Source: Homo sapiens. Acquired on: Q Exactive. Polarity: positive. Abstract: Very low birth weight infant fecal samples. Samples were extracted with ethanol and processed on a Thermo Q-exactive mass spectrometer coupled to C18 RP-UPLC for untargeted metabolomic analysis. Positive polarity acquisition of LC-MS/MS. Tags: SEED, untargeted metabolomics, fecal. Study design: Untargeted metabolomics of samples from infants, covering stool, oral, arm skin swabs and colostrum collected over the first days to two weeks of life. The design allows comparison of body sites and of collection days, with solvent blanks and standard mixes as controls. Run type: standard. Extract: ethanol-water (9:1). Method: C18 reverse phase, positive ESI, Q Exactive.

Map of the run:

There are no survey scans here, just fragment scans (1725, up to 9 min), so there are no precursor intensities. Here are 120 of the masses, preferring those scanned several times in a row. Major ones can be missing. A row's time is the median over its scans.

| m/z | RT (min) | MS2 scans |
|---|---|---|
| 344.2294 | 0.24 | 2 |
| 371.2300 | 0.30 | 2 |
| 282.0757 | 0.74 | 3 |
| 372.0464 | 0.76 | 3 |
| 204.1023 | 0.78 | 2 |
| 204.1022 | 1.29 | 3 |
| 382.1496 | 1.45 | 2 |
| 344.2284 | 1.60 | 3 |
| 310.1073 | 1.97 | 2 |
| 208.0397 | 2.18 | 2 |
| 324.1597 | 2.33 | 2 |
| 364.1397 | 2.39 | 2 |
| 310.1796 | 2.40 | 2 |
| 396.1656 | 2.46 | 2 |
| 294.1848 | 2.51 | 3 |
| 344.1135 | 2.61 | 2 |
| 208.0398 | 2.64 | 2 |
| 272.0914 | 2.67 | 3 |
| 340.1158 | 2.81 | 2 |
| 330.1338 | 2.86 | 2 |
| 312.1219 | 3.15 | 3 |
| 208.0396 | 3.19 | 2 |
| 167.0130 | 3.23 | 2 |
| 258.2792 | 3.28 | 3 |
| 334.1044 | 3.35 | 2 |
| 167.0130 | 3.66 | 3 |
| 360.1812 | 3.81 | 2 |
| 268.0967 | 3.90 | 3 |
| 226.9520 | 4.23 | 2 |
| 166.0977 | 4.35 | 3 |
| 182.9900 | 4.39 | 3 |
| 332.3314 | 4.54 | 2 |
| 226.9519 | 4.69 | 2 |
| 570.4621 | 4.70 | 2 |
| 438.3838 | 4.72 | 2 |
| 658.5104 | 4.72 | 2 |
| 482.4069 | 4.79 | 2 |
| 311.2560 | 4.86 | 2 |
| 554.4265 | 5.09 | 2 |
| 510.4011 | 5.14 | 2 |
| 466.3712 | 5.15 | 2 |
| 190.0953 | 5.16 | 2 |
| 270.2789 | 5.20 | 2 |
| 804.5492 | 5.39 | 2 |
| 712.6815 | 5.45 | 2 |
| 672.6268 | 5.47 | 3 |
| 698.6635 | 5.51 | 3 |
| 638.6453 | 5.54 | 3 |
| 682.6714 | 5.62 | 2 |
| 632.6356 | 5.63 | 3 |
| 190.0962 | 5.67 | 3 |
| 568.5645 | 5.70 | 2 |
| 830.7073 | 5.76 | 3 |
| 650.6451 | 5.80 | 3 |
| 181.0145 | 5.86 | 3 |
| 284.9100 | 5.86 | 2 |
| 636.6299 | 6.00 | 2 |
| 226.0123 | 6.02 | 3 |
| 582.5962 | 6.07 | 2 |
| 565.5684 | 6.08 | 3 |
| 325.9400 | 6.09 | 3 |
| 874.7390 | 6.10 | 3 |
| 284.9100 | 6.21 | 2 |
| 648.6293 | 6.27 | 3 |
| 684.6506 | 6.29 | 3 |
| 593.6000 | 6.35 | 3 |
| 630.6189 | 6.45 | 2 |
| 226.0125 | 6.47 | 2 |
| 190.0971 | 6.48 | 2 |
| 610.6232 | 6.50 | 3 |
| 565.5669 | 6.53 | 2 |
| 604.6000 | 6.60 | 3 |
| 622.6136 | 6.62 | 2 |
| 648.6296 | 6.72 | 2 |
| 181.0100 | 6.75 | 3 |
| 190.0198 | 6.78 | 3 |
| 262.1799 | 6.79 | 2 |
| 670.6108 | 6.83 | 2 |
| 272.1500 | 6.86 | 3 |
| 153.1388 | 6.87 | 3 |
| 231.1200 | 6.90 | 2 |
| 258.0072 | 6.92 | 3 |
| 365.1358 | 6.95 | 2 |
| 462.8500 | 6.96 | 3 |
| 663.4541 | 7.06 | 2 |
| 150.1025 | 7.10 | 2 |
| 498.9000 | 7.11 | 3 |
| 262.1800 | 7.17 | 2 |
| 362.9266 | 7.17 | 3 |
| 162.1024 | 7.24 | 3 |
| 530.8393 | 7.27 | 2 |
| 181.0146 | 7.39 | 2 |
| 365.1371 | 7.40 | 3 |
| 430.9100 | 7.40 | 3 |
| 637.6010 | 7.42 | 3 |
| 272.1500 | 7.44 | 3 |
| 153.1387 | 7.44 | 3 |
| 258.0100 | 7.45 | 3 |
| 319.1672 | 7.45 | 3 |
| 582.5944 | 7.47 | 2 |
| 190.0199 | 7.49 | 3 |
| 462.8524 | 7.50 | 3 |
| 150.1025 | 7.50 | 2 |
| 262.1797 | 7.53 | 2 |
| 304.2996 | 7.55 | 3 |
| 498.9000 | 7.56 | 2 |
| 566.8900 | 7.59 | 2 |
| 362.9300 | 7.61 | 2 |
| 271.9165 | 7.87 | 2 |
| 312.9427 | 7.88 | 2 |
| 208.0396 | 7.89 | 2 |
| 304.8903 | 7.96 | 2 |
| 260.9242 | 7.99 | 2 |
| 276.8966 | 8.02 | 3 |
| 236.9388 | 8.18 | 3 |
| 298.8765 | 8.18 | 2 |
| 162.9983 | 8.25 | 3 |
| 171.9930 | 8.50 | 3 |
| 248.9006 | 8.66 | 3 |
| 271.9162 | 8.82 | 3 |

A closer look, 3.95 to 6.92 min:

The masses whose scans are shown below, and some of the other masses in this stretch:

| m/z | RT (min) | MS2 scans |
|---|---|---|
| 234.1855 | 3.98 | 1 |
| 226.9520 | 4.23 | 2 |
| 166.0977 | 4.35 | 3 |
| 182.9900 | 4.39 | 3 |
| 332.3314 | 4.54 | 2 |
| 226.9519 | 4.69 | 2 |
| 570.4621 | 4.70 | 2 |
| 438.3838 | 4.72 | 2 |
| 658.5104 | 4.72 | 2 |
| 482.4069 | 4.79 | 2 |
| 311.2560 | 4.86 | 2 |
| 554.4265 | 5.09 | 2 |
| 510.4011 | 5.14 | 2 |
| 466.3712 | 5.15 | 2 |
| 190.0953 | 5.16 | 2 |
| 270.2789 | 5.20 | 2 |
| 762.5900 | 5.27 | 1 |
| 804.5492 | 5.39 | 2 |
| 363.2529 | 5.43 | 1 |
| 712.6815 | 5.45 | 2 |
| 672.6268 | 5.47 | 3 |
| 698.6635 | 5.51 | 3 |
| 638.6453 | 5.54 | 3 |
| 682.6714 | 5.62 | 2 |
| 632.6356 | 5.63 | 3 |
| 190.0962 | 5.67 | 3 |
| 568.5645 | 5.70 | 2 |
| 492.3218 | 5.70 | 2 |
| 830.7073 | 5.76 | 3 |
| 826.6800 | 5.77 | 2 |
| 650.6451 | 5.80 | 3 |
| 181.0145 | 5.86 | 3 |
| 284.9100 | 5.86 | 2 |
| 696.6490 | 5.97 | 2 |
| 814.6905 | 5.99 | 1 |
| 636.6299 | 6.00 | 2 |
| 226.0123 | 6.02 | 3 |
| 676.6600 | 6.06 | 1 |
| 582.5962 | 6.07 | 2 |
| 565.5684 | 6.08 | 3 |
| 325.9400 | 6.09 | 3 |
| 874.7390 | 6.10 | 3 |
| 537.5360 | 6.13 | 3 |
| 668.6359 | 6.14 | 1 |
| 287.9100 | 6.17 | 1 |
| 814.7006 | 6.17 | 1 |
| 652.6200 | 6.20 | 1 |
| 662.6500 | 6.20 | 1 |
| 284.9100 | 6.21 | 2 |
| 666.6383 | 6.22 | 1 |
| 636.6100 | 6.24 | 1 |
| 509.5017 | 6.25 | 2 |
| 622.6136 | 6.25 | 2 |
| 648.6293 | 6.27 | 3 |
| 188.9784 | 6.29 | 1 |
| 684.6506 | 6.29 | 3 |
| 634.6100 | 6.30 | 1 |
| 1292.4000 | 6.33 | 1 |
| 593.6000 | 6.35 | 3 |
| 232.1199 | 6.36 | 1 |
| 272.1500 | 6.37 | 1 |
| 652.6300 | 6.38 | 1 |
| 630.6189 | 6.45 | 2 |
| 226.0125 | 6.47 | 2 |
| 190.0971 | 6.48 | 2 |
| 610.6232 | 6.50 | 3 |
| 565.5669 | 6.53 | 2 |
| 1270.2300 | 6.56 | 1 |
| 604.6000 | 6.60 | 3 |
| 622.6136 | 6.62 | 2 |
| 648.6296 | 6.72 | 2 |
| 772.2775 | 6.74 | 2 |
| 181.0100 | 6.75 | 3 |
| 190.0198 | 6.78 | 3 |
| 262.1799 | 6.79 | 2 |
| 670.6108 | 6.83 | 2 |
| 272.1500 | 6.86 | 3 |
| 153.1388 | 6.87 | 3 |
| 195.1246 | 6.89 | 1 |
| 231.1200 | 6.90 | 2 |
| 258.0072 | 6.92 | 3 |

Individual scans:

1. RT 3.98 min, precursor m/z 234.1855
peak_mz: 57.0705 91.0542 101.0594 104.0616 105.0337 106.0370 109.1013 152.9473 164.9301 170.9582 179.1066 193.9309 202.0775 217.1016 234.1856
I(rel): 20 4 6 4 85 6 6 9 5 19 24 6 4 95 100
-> Best ion formula, uncertain: C15H24NO+.

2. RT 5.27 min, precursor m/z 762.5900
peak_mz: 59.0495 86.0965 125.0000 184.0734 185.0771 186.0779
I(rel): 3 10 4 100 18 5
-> Best ion formula, uncertain: C42H83NO8P+. The selected precursor is its M+2 isotope peak.

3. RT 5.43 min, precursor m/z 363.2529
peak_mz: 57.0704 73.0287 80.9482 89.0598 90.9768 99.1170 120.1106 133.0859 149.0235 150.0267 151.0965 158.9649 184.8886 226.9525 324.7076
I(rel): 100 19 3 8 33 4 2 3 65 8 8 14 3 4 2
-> [M+H]+ of C22H34O4; a weak lead is Diheptyl phthalate, CCCCCCCOC(=O)c1ccccc1C(=O)OCCCCCCC or something close to it. Likely class: Benzene and substituted derivatives.
Annotated peaks:
- 151.0965 C6H15O4+
- 149.0235 C8H5O3+
- 73.0287 C3H5O2+
- 57.0704 C4H9+

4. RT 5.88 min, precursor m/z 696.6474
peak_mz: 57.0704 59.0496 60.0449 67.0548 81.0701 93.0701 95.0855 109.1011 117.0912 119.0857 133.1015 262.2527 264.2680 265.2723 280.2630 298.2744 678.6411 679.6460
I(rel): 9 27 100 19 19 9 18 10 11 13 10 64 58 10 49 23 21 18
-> Ion C43H86NO5+, likely [M+H]+ of C43H85NO5; structure open.
Annotated peaks:
- 678.6411 C43H84NO4+ loss of H2O
- 298.2744 C18H36NO2+
- 280.2630 C18H34NO+
- 264.2680 C18H34N+
- 262.2527 C18H32N+
- 133.1015 C10H13+
- 119.0857 C9H11+
- 117.0912 C6H13O2+
- 109.1011 C8H13+
- 95.0855 C7H11+
- 93.0701 C7H9+
- 81.0701 C6H9+
- 67.0548 C5H7+
- 60.0449 C2H6NO+
- 59.0496 C3H7O+
- 57.0704 C4H9+

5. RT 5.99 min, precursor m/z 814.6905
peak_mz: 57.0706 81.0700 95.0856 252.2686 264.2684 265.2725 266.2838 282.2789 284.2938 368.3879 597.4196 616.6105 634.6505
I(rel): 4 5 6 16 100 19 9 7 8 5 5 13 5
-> Best ion formula, uncertain: C49H93NNaO6+. This ion alone may not settle the call.
Annotated peaks:
- 634.6505 C42H84NO2+
- 368.3879 C24H50NO+
- 284.2938 C18H38NO+
- 282.2789 C18H36NO+
- 266.2838 C18H36N+
- 264.2684 C18H34N+
- 252.2686 C17H34N+
- 95.0856 C7H11+
- 81.0700 C6H9+

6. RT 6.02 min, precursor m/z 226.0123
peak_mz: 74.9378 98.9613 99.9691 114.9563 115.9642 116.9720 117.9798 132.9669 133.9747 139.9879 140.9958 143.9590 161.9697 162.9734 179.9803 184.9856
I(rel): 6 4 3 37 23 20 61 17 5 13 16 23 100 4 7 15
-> Reads as inorganic or metal-containing ion.

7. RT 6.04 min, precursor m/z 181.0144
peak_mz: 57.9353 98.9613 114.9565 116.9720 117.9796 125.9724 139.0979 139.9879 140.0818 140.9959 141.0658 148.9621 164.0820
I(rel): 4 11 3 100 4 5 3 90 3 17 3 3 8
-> Reads as inorganic or metal-containing ion.

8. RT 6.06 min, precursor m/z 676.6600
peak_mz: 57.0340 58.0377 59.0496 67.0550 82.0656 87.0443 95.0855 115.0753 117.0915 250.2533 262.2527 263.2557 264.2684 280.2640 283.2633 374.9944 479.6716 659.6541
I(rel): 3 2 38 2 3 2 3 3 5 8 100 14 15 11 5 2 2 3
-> Tentatively the lipid Cer 44:2;O2 (C44H85NO3, [M+H]+).
Annotated peaks:
- 283.2633 C18H35O2+
- 280.2640 C18H34NO+
- 264.2684 C18H34N+
- 262.2527 C18H32N+
- 250.2533 C17H32N+
- 117.0915 C6H13O2+
- 59.0496 C3H7O+

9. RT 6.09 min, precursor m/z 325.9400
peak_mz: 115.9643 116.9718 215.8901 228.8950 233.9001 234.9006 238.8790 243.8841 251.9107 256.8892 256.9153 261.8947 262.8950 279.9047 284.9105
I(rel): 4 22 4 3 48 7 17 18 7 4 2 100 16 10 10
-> Reads as inorganic or metal-containing ion.

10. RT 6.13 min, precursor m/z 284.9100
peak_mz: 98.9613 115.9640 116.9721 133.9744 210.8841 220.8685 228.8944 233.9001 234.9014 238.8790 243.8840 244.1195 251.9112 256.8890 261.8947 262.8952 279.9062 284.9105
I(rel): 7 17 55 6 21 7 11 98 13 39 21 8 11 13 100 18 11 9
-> Reads as inorganic or metal-containing ion.

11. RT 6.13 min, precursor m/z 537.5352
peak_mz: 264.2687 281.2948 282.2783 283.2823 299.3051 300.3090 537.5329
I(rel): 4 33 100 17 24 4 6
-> [M+H]+ of C34H68N2O2; a weak lead is N-[2-(hexadecanoylamino)ethyl]hexadecanamide, CCCCCCCCCCCCCCCC(=O)NCCNC(=O)CCCCCCCCCCCCCCC or something close to it. Likely class: Fatty Acyls.
Annotated peaks:
- 537.5329 precursor
- 299.3051 C18H39N2O+
- 282.2783 C18H36NO+
- 281.2948 C18H37N2+

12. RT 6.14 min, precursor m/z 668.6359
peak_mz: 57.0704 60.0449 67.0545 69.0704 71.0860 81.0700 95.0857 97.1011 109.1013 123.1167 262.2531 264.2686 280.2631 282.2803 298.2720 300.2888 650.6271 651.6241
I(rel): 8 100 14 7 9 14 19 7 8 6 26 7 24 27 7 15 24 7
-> The ion is best explained as C45H82NO2+.
Annotated peaks:
- 650.6271 C45H80NO+ loss of H2O
- 300.2888 C18H38NO2+
- 282.2803 C18H36NO+
- 280.2631 C18H34NO+
- 264.2686 C18H34N+
- 262.2531 C18H32N+
- 123.1167 C9H15+
- 109.1013 C8H13+
- 97.1011 C7H13+
- 95.0857 C7H11+
- 81.0700 C6H9+
- 71.0860 C5H11+
- 69.0704 C5H9+
- 67.0545 C5H7+
- 57.0704 C4H9+

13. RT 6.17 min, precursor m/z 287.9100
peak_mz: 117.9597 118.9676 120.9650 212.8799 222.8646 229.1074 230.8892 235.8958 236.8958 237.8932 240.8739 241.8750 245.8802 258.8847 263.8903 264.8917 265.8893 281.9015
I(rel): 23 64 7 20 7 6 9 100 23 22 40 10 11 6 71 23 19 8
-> Reads as inorganic or metal-containing ion.

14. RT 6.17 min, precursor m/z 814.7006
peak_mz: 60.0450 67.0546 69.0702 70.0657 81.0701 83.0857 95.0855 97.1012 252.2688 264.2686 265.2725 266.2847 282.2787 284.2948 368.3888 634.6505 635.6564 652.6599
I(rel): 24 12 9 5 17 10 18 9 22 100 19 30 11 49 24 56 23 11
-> Low-mass fragments fit 97.1012 C7H13+, 95.0855 C7H11+, 83.0857 C6H11+, 81.0701 C6H9+, 70.0657 C4H8N+, 69.0702 C5H9+, 67.0546 C5H7+, 60.0450 C2H6NO+.

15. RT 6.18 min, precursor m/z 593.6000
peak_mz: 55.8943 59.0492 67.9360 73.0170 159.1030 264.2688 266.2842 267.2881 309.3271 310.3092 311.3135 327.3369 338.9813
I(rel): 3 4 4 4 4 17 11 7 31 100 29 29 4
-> [M+H]+ of C38H76N2O2; probably CCCCCCCCCCCCCCCCCC(=O)NCCNC(=O)CCCCCCCCCCCCCCCCC or a near isomer. Likely class: Fatty Acyls.
Annotated peaks:
- 327.3369 C20H43N2O+
- 310.3092 C20H40NO+
- 309.3271 C20H41N2+
- 266.2842 C18H36N+
- 264.2688 C18H34N+
- 59.0492 C3H7O+

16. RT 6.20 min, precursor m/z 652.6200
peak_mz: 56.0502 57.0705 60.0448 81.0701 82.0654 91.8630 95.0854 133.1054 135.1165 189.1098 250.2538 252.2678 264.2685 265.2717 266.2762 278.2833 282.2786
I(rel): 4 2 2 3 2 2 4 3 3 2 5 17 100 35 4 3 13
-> Ion C41H82NO4+, likely [M+H]+ of C41H81NO4; structure open. Likely class: Sphingolipids.
Annotated peaks:
- 282.2786 C18H36NO+
- 264.2685 C18H34N+
- 252.2678 C17H34N+
- 250.2538 C17H32N+
- 95.0854 C7H11+

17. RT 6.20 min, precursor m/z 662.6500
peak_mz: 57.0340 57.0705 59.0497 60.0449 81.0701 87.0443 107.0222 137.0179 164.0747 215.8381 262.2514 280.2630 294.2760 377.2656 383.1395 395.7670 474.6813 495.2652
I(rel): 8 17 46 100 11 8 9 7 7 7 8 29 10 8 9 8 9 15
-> Ion C43H84NO3+, likely [M+H]+ of C43H83NO3; structure open. This scan alone may not settle the call.
Annotated peaks:
- 280.2630 C18H34NO+
- 262.2514 C18H32N+
- 87.0443 C4H7O2+
- 81.0701 C6H9+
- 60.0449 C2H6NO+
- 59.0497 C3H7O+
- 57.0705 C4H9+
- 57.0340 C3H5O+

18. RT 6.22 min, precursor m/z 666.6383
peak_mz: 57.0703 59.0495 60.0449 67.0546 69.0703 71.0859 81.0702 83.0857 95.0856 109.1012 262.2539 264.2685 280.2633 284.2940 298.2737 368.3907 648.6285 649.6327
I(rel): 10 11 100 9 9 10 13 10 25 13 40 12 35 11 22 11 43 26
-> Ion C42H84NO4+, likely [M+H]+ of C42H83NO4; structure open.
Annotated peaks:
- 648.6285 C42H82NO3+ loss of H2O
- 368.3907 C24H50NO+
- 298.2737 C18H36NO2+
- 284.2940 C18H38NO+
- 280.2633 C18H34NO+
- 264.2685 C18H34N+
- 262.2539 C18H32N+
- 109.1012 C8H13+
- 95.0856 C7H11+
- 83.0857 C6H11+
- 81.0702 C6H9+
- 71.0859 C5H11+
- 69.0703 C5H9+
- 67.0546 C5H7+
- 60.0449 C2H6NO+
- 59.0495 C3H7O+
- 57.0703 C4H9+

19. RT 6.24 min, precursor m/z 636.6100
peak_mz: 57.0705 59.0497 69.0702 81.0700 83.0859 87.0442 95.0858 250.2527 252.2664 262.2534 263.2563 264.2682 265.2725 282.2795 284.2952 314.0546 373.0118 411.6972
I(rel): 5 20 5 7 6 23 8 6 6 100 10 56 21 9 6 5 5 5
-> Low-mass fragments fit 95.0858 C7H11+, 87.0442 C4H7O2+, 83.0859 C6H11+, 81.0700 C6H9+, 69.0702 C5H9+, 59.0497 C3H7O+, 57.0705 C4H9+. Tentative formulas, best first: C44H78NO+ 0.22.

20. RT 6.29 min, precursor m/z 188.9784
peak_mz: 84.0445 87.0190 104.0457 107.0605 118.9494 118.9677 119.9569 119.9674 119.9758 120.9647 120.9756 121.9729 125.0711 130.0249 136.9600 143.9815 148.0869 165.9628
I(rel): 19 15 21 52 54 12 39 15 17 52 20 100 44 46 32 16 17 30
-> Reads as inorganic or metal-containing ion.

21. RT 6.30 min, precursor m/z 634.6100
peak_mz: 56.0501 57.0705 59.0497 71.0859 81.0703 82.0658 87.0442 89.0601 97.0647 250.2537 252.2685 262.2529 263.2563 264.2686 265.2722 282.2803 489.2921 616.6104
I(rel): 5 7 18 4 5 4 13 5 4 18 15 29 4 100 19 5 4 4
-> [M+H]+ of Cer 18:1;O2/23:1, C41H79NO3 (rule-based lipid annotation). Double-bond positions are not determined.
Annotated peaks:
- 282.2803 C18H36NO+
- 264.2686 C18H34N+
- 262.2529 C18H32N+
- 252.2685 C17H34N+
- 250.2537 C17H32N+
- 97.0647 C6H9O+
- 87.0442 C4H7O2+
- 82.0658 C5H8N+
- 81.0703 C6H9+
- 71.0859 C5H11+
- 59.0497 C3H7O+
- 57.0705 C4H9+
- 56.0501 C3H6N+

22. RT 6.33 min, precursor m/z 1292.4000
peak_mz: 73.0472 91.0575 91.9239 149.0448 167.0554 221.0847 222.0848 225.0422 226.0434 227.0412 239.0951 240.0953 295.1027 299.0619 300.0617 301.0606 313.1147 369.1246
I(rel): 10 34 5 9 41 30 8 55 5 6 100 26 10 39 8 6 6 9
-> Reads as siloxane background ion.

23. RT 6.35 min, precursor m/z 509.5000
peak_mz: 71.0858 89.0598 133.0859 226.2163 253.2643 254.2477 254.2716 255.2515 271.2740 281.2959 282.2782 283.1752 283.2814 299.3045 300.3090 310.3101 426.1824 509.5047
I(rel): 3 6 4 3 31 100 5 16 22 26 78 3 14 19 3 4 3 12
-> [M+H]+ of C32H64N2O2; probably N-[2-(tetradecanoylamino)ethyl]hexadecanamide, CCCCCCCCCCCCCCCC(=O)NCCNC(=O)CCCCCCCCCCCCC or a near isomer.
Annotated peaks:
- 509.5047 precursor
- 299.3045 C18H39N2O+
- 282.2782 C18H36NO+
- 281.2959 C18H37N2+
- 271.2740 C16H35N2O+
- 254.2477 C16H32NO+
- 253.2643 C16H33N2+

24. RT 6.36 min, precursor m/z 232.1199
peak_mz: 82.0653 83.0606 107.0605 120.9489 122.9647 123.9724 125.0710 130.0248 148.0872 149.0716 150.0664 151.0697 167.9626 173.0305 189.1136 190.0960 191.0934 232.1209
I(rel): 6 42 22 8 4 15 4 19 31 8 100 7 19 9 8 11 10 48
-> Ion C11H14N5O+, likely [M+H]+ of C11H13N5O; structure open.
Annotated peaks:
- 232.1209 precursor
- 191.0934 C9H11N4O+ loss of C2H3N
- 189.1136 C10H13N4+ loss of HNCO
- 150.0664 C7H8N3O+ loss of C4H6N2
- 149.0716 C8H9N2O+ loss of C3H5N3
- 148.0872 C8H10N3+ loss of C3H4N2O
- 125.0710 C6H9N2O+
- 107.0605 C6H7N2+
- 83.0606 C4H7N2+
- 82.0653 C5H8N+

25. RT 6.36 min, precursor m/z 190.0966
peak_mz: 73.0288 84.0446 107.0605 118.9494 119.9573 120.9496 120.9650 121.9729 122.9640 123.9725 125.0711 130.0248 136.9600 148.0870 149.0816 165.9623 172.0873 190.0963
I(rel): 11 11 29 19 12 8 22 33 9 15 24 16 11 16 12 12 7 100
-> Ion C10H12N3O+, likely [M+H]+ of C10H11N3O; structure open.

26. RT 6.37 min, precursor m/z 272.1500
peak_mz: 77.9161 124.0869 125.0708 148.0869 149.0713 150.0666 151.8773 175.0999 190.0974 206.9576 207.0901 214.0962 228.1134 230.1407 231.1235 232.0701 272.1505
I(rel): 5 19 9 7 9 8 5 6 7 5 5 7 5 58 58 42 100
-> Best ion formula, uncertain: C14H18N5O+. This ion alone may not settle the call.
Annotated peaks:
- 272.1505 precursor
- 231.1235 C12H15N4O+ loss of C2H3N
- 230.1407 C12H16N5+ loss of C2H2O
- 228.1134 C13H14N3O+ loss of CH4N2
- 214.0962 C12H12N3O+ loss of C2H6N2
- 190.0974 C10H12N3O+ loss of C4H6N2
- 150.0666 C7H8N3O+
- 149.0713 C8H9N2O+
- 148.0869 C8H10N3+
- 125.0708 C6H9N2O+
- 124.0869 C6H10N3+

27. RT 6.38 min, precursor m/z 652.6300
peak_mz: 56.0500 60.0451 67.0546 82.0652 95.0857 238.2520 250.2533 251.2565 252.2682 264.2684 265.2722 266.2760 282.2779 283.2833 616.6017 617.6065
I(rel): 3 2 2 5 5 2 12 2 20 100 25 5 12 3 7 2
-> Ion C41H82NO4+, likely [M+H]+ of C41H81NO4; structure open. Likely class: Sphingolipids.
Annotated peaks:
- 616.6017 C41H78NO2+ loss of 2 H2O
- 282.2779 C18H36NO+
- 264.2684 C18H34N+
- 252.2682 C17H34N+
- 250.2533 C17H32N+
- 95.0857 C7H11+
- 82.0652 C5H8N+

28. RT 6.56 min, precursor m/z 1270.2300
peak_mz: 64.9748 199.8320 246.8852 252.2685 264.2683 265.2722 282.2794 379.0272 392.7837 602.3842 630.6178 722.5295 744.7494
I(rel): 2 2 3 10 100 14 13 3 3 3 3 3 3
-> Tentatively the lipid Cer 40:0;O2 (C40H81NO3, [2M+Na]+). This ion alone may not settle the call.
Annotated peaks:
- 282.2794 C18H36NO+
- 264.2683 C18H34N+
- 252.2685 C17H34N+

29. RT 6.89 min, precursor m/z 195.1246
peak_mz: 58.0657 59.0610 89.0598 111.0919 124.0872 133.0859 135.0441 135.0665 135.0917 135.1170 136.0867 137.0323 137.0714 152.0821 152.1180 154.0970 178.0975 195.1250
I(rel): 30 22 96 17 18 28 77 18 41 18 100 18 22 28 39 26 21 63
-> The ion is C9H15N4O+. This ion alone may not settle the call.
Annotated peaks:
- 195.1250 precursor
- 178.0975 C9H12N3O+ loss of NH3
- 154.0970 C7H12N3O+ loss of C2H3N
- 152.1180 C8H14N3+ loss of HNCO
- 152.0821 C7H10N3O+ loss of C2H5N
- 137.0714 C7H9N2O+ loss of C2H6N2
- 136.0867 C7H10N3+ loss of C2H5NO
- 135.0917 C8H11N2+ loss of CH4N2O
- 135.0665 C6H7N4+ loss of C3H8O
- 124.0872 C6H10N3+ loss of C3H5NO
- 111.0919 C6H11N2+ loss of C3H4N2O
- 59.0610 C2H7N2+
- 58.0657 C3H8N+

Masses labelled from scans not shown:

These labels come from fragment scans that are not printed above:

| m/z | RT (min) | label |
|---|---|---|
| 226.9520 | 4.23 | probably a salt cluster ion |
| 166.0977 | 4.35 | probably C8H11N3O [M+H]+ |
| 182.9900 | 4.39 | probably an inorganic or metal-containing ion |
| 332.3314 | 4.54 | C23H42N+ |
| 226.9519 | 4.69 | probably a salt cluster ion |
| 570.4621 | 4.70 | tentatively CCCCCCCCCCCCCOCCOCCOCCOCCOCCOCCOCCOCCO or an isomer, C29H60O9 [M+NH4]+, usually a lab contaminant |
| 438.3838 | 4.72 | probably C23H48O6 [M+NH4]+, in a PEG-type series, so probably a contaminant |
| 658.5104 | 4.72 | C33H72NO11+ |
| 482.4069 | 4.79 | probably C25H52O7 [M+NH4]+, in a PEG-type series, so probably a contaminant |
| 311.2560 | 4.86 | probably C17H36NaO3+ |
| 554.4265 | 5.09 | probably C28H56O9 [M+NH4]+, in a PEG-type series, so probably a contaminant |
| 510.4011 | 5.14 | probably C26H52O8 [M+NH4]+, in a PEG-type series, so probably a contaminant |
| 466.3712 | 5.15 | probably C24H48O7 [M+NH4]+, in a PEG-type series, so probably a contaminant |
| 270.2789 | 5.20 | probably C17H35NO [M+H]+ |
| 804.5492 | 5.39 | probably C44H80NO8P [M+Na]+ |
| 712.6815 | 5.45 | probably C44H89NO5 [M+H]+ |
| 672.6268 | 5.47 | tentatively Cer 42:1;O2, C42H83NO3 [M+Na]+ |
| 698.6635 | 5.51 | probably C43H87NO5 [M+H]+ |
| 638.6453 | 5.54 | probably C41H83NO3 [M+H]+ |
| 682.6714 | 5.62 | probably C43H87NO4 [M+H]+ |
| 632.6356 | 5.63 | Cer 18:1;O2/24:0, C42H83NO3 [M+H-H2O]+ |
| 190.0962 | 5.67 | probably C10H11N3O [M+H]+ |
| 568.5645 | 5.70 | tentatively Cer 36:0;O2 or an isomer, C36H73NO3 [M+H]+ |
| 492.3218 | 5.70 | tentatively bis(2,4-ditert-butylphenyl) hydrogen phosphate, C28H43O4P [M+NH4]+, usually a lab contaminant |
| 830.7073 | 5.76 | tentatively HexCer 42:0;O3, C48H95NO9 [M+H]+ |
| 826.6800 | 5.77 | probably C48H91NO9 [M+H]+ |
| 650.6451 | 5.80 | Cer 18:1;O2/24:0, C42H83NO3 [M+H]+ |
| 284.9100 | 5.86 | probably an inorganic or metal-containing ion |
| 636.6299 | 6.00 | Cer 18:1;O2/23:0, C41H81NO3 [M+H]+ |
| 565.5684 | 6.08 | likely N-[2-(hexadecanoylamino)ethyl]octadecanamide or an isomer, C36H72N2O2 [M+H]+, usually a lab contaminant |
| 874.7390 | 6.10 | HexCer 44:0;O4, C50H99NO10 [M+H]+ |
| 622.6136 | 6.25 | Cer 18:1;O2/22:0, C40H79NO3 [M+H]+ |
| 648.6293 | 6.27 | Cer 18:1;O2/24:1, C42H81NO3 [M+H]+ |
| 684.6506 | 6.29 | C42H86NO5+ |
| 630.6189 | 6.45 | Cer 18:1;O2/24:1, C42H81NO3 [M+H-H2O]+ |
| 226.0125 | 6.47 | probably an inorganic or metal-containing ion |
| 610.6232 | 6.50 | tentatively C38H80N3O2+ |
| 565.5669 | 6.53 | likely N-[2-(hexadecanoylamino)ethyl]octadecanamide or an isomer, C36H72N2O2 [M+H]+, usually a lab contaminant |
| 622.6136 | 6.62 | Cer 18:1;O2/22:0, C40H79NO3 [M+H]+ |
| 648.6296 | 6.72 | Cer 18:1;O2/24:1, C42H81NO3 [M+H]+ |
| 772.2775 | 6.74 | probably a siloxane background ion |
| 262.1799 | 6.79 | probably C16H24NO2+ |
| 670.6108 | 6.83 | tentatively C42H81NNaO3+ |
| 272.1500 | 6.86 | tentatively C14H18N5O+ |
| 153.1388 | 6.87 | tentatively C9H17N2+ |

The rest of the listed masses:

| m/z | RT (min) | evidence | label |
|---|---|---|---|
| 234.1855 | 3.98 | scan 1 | tentatively C15H24NO+ |
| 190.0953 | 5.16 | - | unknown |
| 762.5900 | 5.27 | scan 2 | perhaps an isotope peak of C42H83NO8P+ |
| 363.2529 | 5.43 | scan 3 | tentatively Diheptyl phthalate or an isomer, C22H34O4 [M+H]+, usually a lab contaminant |
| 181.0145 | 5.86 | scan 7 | probably an inorganic or metal-containing ion |
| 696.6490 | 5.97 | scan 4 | probably C43H85NO5 [M+H]+ |
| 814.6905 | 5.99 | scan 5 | tentatively C49H93NNaO6+ |
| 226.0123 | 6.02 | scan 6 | probably an inorganic or metal-containing ion |
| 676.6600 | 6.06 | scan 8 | tentatively Cer 44:2;O2, C44H85NO3 [M+H]+ |
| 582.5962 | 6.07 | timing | probably [M+NH4]+ of the molecule that gives 565.5684 (likely N-[2-(hexadecanoylamino)ethyl]octadecanamide or an isomer), usually a lab contaminant |
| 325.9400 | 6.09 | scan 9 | probably an inorganic or metal-containing ion |
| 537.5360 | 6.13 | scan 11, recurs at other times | tentatively N-[2-(hexadecanoylamino)ethyl]hexadecanamide or an isomer, C34H68N2O2 [M+H]+, usually a lab contaminant (perhaps background, or a peak's tail) |
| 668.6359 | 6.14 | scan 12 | C45H82NO2+ |
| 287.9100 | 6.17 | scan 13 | probably an inorganic or metal-containing ion |
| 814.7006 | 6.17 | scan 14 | unknown |
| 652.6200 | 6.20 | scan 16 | probably C41H81NO4 [M+H]+ |
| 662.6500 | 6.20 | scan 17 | probably C43H83NO3 [M+H]+ |
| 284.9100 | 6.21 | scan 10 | probably an inorganic or metal-containing ion |
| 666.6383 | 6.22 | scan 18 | probably C42H83NO4 [M+H]+ |
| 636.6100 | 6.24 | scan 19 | unknown |
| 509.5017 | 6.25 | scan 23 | likely N-[2-(tetradecanoylamino)ethyl]hexadecanamide or an isomer, C32H64N2O2 [M+H]+, usually a lab contaminant |
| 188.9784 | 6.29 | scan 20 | probably an inorganic or metal-containing ion |
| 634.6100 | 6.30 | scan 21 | Cer 18:1;O2/23:1, C41H79NO3 [M+H]+ |
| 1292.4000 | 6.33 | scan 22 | probably a siloxane background ion |
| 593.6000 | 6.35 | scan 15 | likely CCCCCCCCCCCCCCCCCC(=O)NCCNC(=O)CCCCCCCCCCCCCCCCC or an isomer, C38H76N2O2 [M+H]+, usually a lab contaminant |
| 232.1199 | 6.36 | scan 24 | probably C11H13N5O [M+H]+ |
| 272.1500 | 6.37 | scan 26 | tentatively C14H18N5O+ |
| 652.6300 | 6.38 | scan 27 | probably C41H81NO4 [M+H]+ |
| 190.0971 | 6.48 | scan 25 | probably C10H11N3O [M+H]+ |
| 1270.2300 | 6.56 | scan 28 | tentatively Cer 40:0;O2, C40H81NO3 [2M+Na]+ |
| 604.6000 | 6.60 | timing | probably [M+H-H2O]+ of the molecule that gives 622.6136 (Cer 18:1;O2/22:0) |
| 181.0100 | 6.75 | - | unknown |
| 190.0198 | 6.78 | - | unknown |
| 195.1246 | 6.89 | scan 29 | probably C9H15N4O+ |
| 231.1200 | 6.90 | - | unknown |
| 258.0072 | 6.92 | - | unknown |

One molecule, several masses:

- At 6.08 min, 2 masses probably come from one molecule, likely N-[2-(hexadecanoylamino)ethyl]octadecanamide or an isomer (C36H72N2O2), usually a lab contaminant: 565.5684 [M+H]+ and 582.5962 [M+NH4]+.
- At 6.62 min, 2 masses probably come from one molecule, Cer 18:1;O2/22:0 (C40H79NO3): 622.6136 [M+H]+ and 604.6000 [M+H-H2O]+.